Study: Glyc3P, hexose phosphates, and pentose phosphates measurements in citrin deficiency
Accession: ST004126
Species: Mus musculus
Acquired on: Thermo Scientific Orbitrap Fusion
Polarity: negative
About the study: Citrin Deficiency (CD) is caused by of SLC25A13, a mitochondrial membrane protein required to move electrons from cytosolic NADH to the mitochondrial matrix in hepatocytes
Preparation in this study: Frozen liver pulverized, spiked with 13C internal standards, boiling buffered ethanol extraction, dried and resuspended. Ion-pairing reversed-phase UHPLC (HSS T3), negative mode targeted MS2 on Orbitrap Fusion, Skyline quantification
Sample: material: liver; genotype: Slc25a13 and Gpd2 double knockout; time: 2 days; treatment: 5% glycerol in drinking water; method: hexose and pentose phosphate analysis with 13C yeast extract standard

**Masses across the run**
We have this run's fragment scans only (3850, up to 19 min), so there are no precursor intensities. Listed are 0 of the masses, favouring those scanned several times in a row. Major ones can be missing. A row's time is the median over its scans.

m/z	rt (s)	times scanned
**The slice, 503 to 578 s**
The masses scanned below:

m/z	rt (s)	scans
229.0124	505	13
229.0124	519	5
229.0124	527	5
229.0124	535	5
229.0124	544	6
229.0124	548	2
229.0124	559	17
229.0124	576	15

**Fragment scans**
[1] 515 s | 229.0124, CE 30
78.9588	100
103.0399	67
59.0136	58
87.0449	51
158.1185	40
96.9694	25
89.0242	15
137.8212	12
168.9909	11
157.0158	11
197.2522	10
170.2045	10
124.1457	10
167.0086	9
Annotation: Ion formula C5H10O8P-; adduct and structure open.
Annotated peaks: 168.9909 = C3H6O6P- (loss of C2H4O2); 103.0399 = C4H7O3-; 96.9694 = H2O4P-; 89.0242 = C3H5O3-; 87.0449 = C4H7O2-; 78.9588 = O3P-; 59.0136 = C2H3O2-

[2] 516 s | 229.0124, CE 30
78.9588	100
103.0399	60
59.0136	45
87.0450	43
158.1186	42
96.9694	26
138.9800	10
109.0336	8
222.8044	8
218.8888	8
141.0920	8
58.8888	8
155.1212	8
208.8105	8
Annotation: Likely formula C5H11O8P ([M-H]-, ion C5H10O8P-).
Ranked candidates for C5H11O8P [M-H]-: Ribose-5-phosphate, O=CC(O)C(O)C(O)COP(=O)(O)O: 0.26; Ribose 5-phosphate, O=P(O)(O)OCC1OC(O)C(O)C1O: 0.10; ribose 1-phosphate, O=P(O)(O)OC1OC(CO)C(O)C1O: 0.07; beta-Arabinose 1-phosphate, O=P(O)(O)OC1OCC(O)C(O)C1O: 0.04; other: 0.53
Annotated peaks: 138.9800 = C2H4O5P- (loss of C3H6O3); 103.0399 = C4H7O3-; 96.9694 = H2O4P-; 87.0450 = C4H7O2-; 78.9588 = O3P-; 59.0136 = C2H3O2-

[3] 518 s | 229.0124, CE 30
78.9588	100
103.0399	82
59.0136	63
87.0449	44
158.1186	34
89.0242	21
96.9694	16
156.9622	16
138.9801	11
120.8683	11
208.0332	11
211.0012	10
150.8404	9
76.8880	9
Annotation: Likely formula C5H11O8P ([M-H]-, ion C5H10O8P-).
Ranked candidates for C5H11O8P [M-H]-: Ribose-5-phosphate, O=CC(O)C(O)C(O)COP(=O)(O)O: 0.25; Ribose 5-phosphate, O=P(O)(O)OCC1OC(O)C(O)C1O: 0.10; ribose 1-phosphate, O=P(O)(O)OC1OC(CO)C(O)C1O: 0.07; beta-Arabinose 1-phosphate, O=P(O)(O)OC1OCC(O)C(O)C1O: 0.04; other: 0.54
Annotated peaks: 211.0012 = C5H8O7P- (loss of H2O); 138.9801 = C2H4O5P- (loss of C3H6O3); 103.0399 = C4H7O3-; 96.9694 = H2O4P-; 89.0242 = C3H5O3-; 87.0449 = C4H7O2-; 78.9588 = O3P-; 59.0136 = C2H3O2-

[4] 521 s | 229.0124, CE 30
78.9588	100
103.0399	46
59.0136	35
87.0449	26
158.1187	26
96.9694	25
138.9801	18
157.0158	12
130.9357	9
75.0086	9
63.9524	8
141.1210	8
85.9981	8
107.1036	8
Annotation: Likely formula C5H11O8P ([M-H]-, ion C5H10O8P-).
Ranked candidates for C5H11O8P [M-H]-: Ribose-5-phosphate, O=CC(O)C(O)C(O)COP(=O)(O)O: 0.25; Ribose 5-phosphate, O=P(O)(O)OCC1OC(O)C(O)C1O: 0.10; ribose 1-phosphate, O=P(O)(O)OC1OC(CO)C(O)C1O: 0.07; beta-Arabinose 1-phosphate, O=P(O)(O)OC1OCC(O)C(O)C1O: 0.04; other: 0.54
Annotated peaks: 138.9801 = C2H4O5P- (loss of C3H6O3); 103.0399 = C4H7O3-; 96.9694 = H2O4P-; 87.0449 = C4H7O2-; 78.9588 = O3P-; 75.0086 = C2H3O3-; 59.0136 = C2H3O2-

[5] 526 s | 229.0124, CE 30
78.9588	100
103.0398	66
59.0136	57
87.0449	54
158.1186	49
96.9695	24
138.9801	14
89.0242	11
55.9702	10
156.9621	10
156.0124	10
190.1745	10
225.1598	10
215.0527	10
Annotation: Likely formula C5H11O8P ([M-H]-, ion C5H10O8P-).
Ranked candidates for C5H11O8P [M-H]-: Ribose-5-phosphate, O=CC(O)C(O)C(O)COP(=O)(O)O: 0.25; Ribose 5-phosphate, O=P(O)(O)OCC1OC(O)C(O)C1O: 0.10; ribose 1-phosphate, O=P(O)(O)OC1OC(CO)C(O)C1O: 0.07; beta-Arabinose 1-phosphate, O=P(O)(O)OC1OCC(O)C(O)C1O: 0.04; other: 0.54
Annotated peaks: 138.9801 = C2H4O5P- (loss of C3H6O3); 103.0398 = C4H7O3-; 96.9695 = H2O4P-; 89.0242 = C3H5O3-; 87.0449 = C4H7O2-; 78.9588 = O3P-; 59.0136 = C2H3O2-

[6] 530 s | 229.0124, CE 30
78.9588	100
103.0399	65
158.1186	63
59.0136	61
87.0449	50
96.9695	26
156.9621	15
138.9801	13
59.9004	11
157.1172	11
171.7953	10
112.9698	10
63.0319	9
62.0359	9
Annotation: Likely formula C5H11O8P ([M-H]-, ion C5H10O8P-).
Ranked candidates for C5H11O8P [M-H]-: Ribose-5-phosphate, O=CC(O)C(O)C(O)COP(=O)(O)O: 0.26; Ribose 5-phosphate, O=P(O)(O)OCC1OC(O)C(O)C1O: 0.10; ribose 1-phosphate, O=P(O)(O)OC1OC(CO)C(O)C1O: 0.07; beta-Arabinose 1-phosphate, O=P(O)(O)OC1OCC(O)C(O)C1O: 0.04; other: 0.53
Annotated peaks: 138.9801 = C2H4O5P- (loss of C3H6O3); 103.0399 = C4H7O3-; 96.9695 = H2O4P-; 87.0449 = C4H7O2-; 78.9588 = O3P-; 59.0136 = C2H3O2-

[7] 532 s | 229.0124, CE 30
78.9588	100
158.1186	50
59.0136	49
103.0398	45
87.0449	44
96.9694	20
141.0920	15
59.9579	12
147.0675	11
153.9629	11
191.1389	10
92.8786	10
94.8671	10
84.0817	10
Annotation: Likely formula C5H11O8P ([M-H]-, ion C5H10O8P-).
Ranked candidates for C5H11O8P [M-H]-: ribose 1-phosphate, O=P(O)(O)OC1OC(CO)C(O)C1O: 0.10; O=P(O)(O)OCC1(O)OCC(O)C1O: 0.05; phosphono (2R,4S)-2,4,5-trihydroxypentanoate, O=C(OP(=O)(O)O)C(O)CC(O)CO: 0.05; Ribulose 5-phosphate, O=C(CO)C(O)C(O)COP(=O)(O)O: 0.03; other: 0.77
Annotated peaks: 103.0398 = C4H7O3-; 96.9694 = H2O4P-; 87.0449 = C4H7O2-; 78.9588 = O3P-; 59.0136 = C2H3O2-

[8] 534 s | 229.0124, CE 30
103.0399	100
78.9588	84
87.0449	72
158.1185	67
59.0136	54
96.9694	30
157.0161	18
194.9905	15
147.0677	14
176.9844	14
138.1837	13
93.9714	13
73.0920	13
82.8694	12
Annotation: Likely formula C5H11O8P ([M-H]-, ion C5H10O8P-).
Ranked candidates for C5H11O8P [M-H]-: Ribose-5-phosphate, O=CC(O)C(O)C(O)COP(=O)(O)O: 0.26; Ribose 5-phosphate, O=P(O)(O)OCC1OC(O)C(O)C1O: 0.10; ribose 1-phosphate, O=P(O)(O)OC1OC(CO)C(O)C1O: 0.07; beta-Arabinose 1-phosphate, O=P(O)(O)OC1OCC(O)C(O)C1O: 0.04; other: 0.53
Annotated peaks: 103.0399 = C4H7O3-; 96.9694 = H2O4P-; 87.0449 = C4H7O2-; 78.9588 = O3P-; 59.0136 = C2H3O2-

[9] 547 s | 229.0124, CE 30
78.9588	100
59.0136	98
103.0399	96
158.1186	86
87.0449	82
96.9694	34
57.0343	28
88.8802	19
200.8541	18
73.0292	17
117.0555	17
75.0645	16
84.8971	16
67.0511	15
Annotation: Likely formula C5H11O8P ([M-H]-, ion C5H10O8P-).
Ranked candidates for C5H11O8P [M-H]-: Ribose-5-phosphate, O=CC(O)C(O)C(O)COP(=O)(O)O: 0.26; Ribose 5-phosphate, O=P(O)(O)OCC1OC(O)C(O)C1O: 0.10; ribose 1-phosphate, O=P(O)(O)OC1OC(CO)C(O)C1O: 0.07; beta-Arabinose 1-phosphate, O=P(O)(O)OC1OCC(O)C(O)C1O: 0.04; other: 0.53
Annotated peaks: 117.0555 = C5H9O3-; 103.0399 = C4H7O3-; 96.9694 = H2O4P-; 87.0449 = C4H7O2-; 78.9588 = O3P-; 73.0292 = C3H5O2-; 59.0136 = C2H3O2-; 57.0343 = C3H5O-

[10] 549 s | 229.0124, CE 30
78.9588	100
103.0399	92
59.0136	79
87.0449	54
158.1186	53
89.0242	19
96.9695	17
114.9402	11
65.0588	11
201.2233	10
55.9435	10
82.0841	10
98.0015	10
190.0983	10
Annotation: Likely formula C5H11O8P ([M-H]-, ion C5H10O8P-).
Ranked candidates for C5H11O8P [M-H]-: Ribose-5-phosphate, O=CC(O)C(O)C(O)COP(=O)(O)O: 0.25; Ribose 5-phosphate, O=P(O)(O)OCC1OC(O)C(O)C1O: 0.10; ribose 1-phosphate, O=P(O)(O)OC1OC(CO)C(O)C1O: 0.07; beta-Arabinose 1-phosphate, O=P(O)(O)OC1OCC(O)C(O)C1O: 0.04; other: 0.54
Annotated peaks: 103.0399 = C4H7O3-; 96.9695 = H2O4P-; 89.0242 = C3H5O3-; 87.0449 = C4H7O2-; 78.9588 = O3P-; 59.0136 = C2H3O2-

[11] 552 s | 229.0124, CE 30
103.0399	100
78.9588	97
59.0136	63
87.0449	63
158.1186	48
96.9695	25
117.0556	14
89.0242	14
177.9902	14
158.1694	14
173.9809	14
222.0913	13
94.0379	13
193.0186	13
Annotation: Likely formula C5H11O8P ([M-H]-, ion C5H10O8P-).
Ranked candidates for C5H11O8P [M-H]-: Ribose-5-phosphate, O=CC(O)C(O)C(O)COP(=O)(O)O: 0.25; Ribose 5-phosphate, O=P(O)(O)OCC1OC(O)C(O)C1O: 0.10; ribose 1-phosphate, O=P(O)(O)OC1OC(CO)C(O)C1O: 0.07; beta-Arabinose 1-phosphate, O=P(O)(O)OC1OCC(O)C(O)C1O: 0.04; other: 0.54
Annotated peaks: 117.0556 = C5H9O3-; 103.0399 = C4H7O3-; 96.9695 = H2O4P-; 89.0242 = C3H5O3-; 87.0449 = C4H7O2-; 78.9588 = O3P-; 59.0136 = C2H3O2-

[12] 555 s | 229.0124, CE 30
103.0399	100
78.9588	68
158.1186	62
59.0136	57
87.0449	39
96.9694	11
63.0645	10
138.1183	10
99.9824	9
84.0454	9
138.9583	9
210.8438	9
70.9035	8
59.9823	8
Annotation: Likely formula C5H11O8P ([M-H]-, ion C5H10O8P-).
Ranked candidates for C5H11O8P [M-H]-: Ribose-5-phosphate, O=CC(O)C(O)C(O)COP(=O)(O)O: 0.26; Ribose 5-phosphate, O=P(O)(O)OCC1OC(O)C(O)C1O: 0.10; ribose 1-phosphate, O=P(O)(O)OC1OC(CO)C(O)C1O: 0.07; beta-Arabinose 1-phosphate, O=P(O)(O)OC1OCC(O)C(O)C1O: 0.04; other: 0.53
Annotated peaks: 103.0399 = C4H7O3-; 96.9694 = H2O4P-; 87.0449 = C4H7O2-; 78.9588 = O3P-; 59.0136 = C2H3O2-

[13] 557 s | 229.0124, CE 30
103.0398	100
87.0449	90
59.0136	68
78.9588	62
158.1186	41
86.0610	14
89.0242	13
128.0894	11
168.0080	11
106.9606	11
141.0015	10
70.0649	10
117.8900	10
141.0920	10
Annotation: Likely formula C5H11O8P ([M-H]-, ion C5H10O8P-).
Ranked candidates for C5H11O8P [M-H]-: Ribose-5-phosphate, O=CC(O)C(O)C(O)COP(=O)(O)O: 0.25; Ribose 5-phosphate, O=P(O)(O)OCC1OC(O)C(O)C1O: 0.10; ribose 1-phosphate, O=P(O)(O)OC1OC(CO)C(O)C1O: 0.07; beta-Arabinose 1-phosphate, O=P(O)(O)OC1OCC(O)C(O)C1O: 0.04; other: 0.54
Annotated peaks: 103.0398 = C4H7O3-; 89.0242 = C3H5O3-; 87.0449 = C4H7O2-; 78.9588 = O3P-; 59.0136 = C2H3O2-

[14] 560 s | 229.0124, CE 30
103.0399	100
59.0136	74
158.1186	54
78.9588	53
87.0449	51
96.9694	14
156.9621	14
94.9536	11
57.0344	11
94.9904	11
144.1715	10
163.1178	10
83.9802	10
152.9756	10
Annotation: Likely formula C5H11O8P ([M-H]-, ion C5H10O8P-).
Ranked candidates for C5H11O8P [M-H]-: Ribose-5-phosphate, O=CC(O)C(O)C(O)COP(=O)(O)O: 0.25; Ribose 5-phosphate, O=P(O)(O)OCC1OC(O)C(O)C1O: 0.10; ribose 1-phosphate, O=P(O)(O)OC1OC(CO)C(O)C1O: 0.07; beta-Arabinose 1-phosphate, O=P(O)(O)OC1OCC(O)C(O)C1O: 0.04; other: 0.54
Annotated peaks: 103.0399 = C4H7O3-; 96.9694 = H2O4P-; 94.9904 = CH4O3P-; 94.9536 = O4P-; 87.0449 = C4H7O2-; 78.9588 = O3P-; 59.0136 = C2H3O2-; 57.0344 = C3H5O-

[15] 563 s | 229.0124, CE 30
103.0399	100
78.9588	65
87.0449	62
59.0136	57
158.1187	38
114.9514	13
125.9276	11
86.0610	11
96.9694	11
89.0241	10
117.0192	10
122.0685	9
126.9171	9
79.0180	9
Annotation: Likely formula C5H11O8P ([M-H]-, ion C5H10O8P-).
Ranked candidates for C5H11O8P [M-H]-: Ribose-5-phosphate, O=CC(O)C(O)C(O)COP(=O)(O)O: 0.25; Ribose 5-phosphate, O=P(O)(O)OCC1OC(O)C(O)C1O: 0.10; ribose 1-phosphate, O=P(O)(O)OC1OC(CO)C(O)C1O: 0.07; beta-Arabinose 1-phosphate, O=P(O)(O)OC1OCC(O)C(O)C1O: 0.04; other: 0.54
Annotated peaks: 117.0192 = C4H5O4-; 103.0399 = C4H7O3-; 96.9694 = H2O4P-; 89.0241 = C3H5O3-; 87.0449 = C4H7O2-; 79.0180 = C5H3O-; 78.9588 = O3P-; 59.0136 = C2H3O2-

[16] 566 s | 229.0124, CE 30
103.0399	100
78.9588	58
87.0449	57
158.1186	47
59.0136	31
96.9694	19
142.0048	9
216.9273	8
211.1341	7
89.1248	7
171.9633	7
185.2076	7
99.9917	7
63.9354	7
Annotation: Likely formula C5H11O8P ([M-H]-, ion C5H10O8P-).
Ranked candidates for C5H11O8P [M-H]-: Ribose-5-phosphate, O=CC(O)C(O)C(O)COP(=O)(O)O: 0.26; Ribose 5-phosphate, O=P(O)(O)OCC1OC(O)C(O)C1O: 0.10; ribose 1-phosphate, O=P(O)(O)OC1OC(CO)C(O)C1O: 0.07; beta-Arabinose 1-phosphate, O=P(O)(O)OC1OCC(O)C(O)C1O: 0.04; other: 0.53
Annotated peaks: 103.0399 = C4H7O3-; 96.9694 = H2O4P-; 87.0449 = C4H7O2-; 78.9588 = O3P-; 59.0136 = C2H3O2-

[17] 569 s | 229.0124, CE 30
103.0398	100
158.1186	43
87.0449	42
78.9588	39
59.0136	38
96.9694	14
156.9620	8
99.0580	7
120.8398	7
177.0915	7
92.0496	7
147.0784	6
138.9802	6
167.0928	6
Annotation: Likely formula C5H11O8P ([M-H]-, ion C5H10O8P-).
Ranked candidates for C5H11O8P [M-H]-: Ribose-5-phosphate, O=CC(O)C(O)C(O)COP(=O)(O)O: 0.26; Ribose 5-phosphate, O=P(O)(O)OCC1OC(O)C(O)C1O: 0.10; ribose 1-phosphate, O=P(O)(O)OC1OC(CO)C(O)C1O: 0.07; beta-Arabinose 1-phosphate, O=P(O)(O)OC1OCC(O)C(O)C1O: 0.04; other: 0.53
Annotated peaks: 138.9802 = C2H4O5P- (loss of C3H6O3); 103.0398 = C4H7O3-; 96.9694 = H2O4P-; 87.0449 = C4H7O2-; 78.9588 = O3P-; 59.0136 = C2H3O2-

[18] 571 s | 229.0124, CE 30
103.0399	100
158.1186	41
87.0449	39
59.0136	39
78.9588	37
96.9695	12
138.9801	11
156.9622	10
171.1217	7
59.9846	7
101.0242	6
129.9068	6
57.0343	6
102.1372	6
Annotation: Likely formula C5H11O8P ([M-H]-, ion C5H10O8P-).
Ranked candidates for C5H11O8P [M-H]-: Ribose-5-phosphate, O=CC(O)C(O)C(O)COP(=O)(O)O: 0.26; Ribose 5-phosphate, O=P(O)(O)OCC1OC(O)C(O)C1O: 0.10; ribose 1-phosphate, O=P(O)(O)OC1OC(CO)C(O)C1O: 0.07; beta-Arabinose 1-phosphate, O=P(O)(O)OC1OCC(O)C(O)C1O: 0.04; other: 0.53
Annotated peaks: 138.9801 = C2H4O5P- (loss of C3H6O3); 103.0399 = C4H7O3-; 101.0242 = C4H5O3-; 96.9695 = H2O4P-; 87.0449 = C4H7O2-; 78.9588 = O3P-; 59.0136 = C2H3O2-; 57.0343 = C3H5O-

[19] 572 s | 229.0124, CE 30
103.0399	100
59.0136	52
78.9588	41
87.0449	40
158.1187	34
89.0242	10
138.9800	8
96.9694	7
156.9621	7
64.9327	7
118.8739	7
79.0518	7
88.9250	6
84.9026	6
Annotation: Likely formula C5H11O8P ([M-H]-, ion C5H10O8P-).
Ranked candidates for C5H11O8P [M-H]-: Ribose-5-phosphate, O=CC(O)C(O)C(O)COP(=O)(O)O: 0.25; Ribose 5-phosphate, O=P(O)(O)OCC1OC(O)C(O)C1O: 0.10; ribose 1-phosphate, O=P(O)(O)OC1OC(CO)C(O)C1O: 0.07; beta-Arabinose 1-phosphate, O=P(O)(O)OC1OCC(O)C(O)C1O: 0.04; other: 0.54
Annotated peaks: 138.9800 = C2H4O5P- (loss of C3H6O3); 103.0399 = C4H7O3-; 96.9694 = H2O4P-; 89.0242 = C3H5O3-; 87.0449 = C4H7O2-; 78.9588 = O3P-; 59.0136 = C2H3O2-

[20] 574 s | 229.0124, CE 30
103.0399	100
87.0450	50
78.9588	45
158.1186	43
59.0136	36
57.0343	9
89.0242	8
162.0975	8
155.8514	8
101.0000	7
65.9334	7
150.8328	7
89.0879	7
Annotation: Likely formula C5H11O8P ([M-H]-, ion C5H10O8P-).
Ranked candidates for C5H11O8P [M-H]-: Ribose-5-phosphate, O=CC(O)C(O)C(O)COP(=O)(O)O: 0.26; Ribose 5-phosphate, O=P(O)(O)OCC1OC(O)C(O)C1O: 0.10; ribose 1-phosphate, O=P(O)(O)OC1OC(CO)C(O)C1O: 0.07; beta-Arabinose 1-phosphate, O=P(O)(O)OC1OCC(O)C(O)C1O: 0.04; other: 0.53
Annotated peaks: 103.0399 = C4H7O3-; 101.0000 = H6O4P-; 89.0242 = C3H5O3-; 87.0450 = C4H7O2-; 78.9588 = O3P-; 59.0136 = C2H3O2-; 57.0343 = C3H5O-

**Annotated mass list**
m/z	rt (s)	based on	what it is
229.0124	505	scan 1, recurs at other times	C5H10O8P- (perhaps background, or a peak's tail)
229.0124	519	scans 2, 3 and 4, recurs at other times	probably C5H11O8P [M-H]- (perhaps background, or a peak's tail)
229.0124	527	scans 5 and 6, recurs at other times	probably C5H11O8P [M-H]- (perhaps background, or a peak's tail)
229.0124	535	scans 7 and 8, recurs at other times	probably C5H11O8P [M-H]- (perhaps background, or a peak's tail)
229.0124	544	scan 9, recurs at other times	probably C5H11O8P [M-H]- (perhaps background, or a peak's tail)
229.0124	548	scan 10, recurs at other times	probably C5H11O8P [M-H]- (perhaps background, or a peak's tail)
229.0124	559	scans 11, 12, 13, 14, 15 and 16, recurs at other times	probably C5H11O8P [M-H]- (perhaps background, or a peak's tail)
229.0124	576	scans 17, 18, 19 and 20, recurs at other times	probably C5H11O8P [M-H]- (perhaps background, or a peak's tail)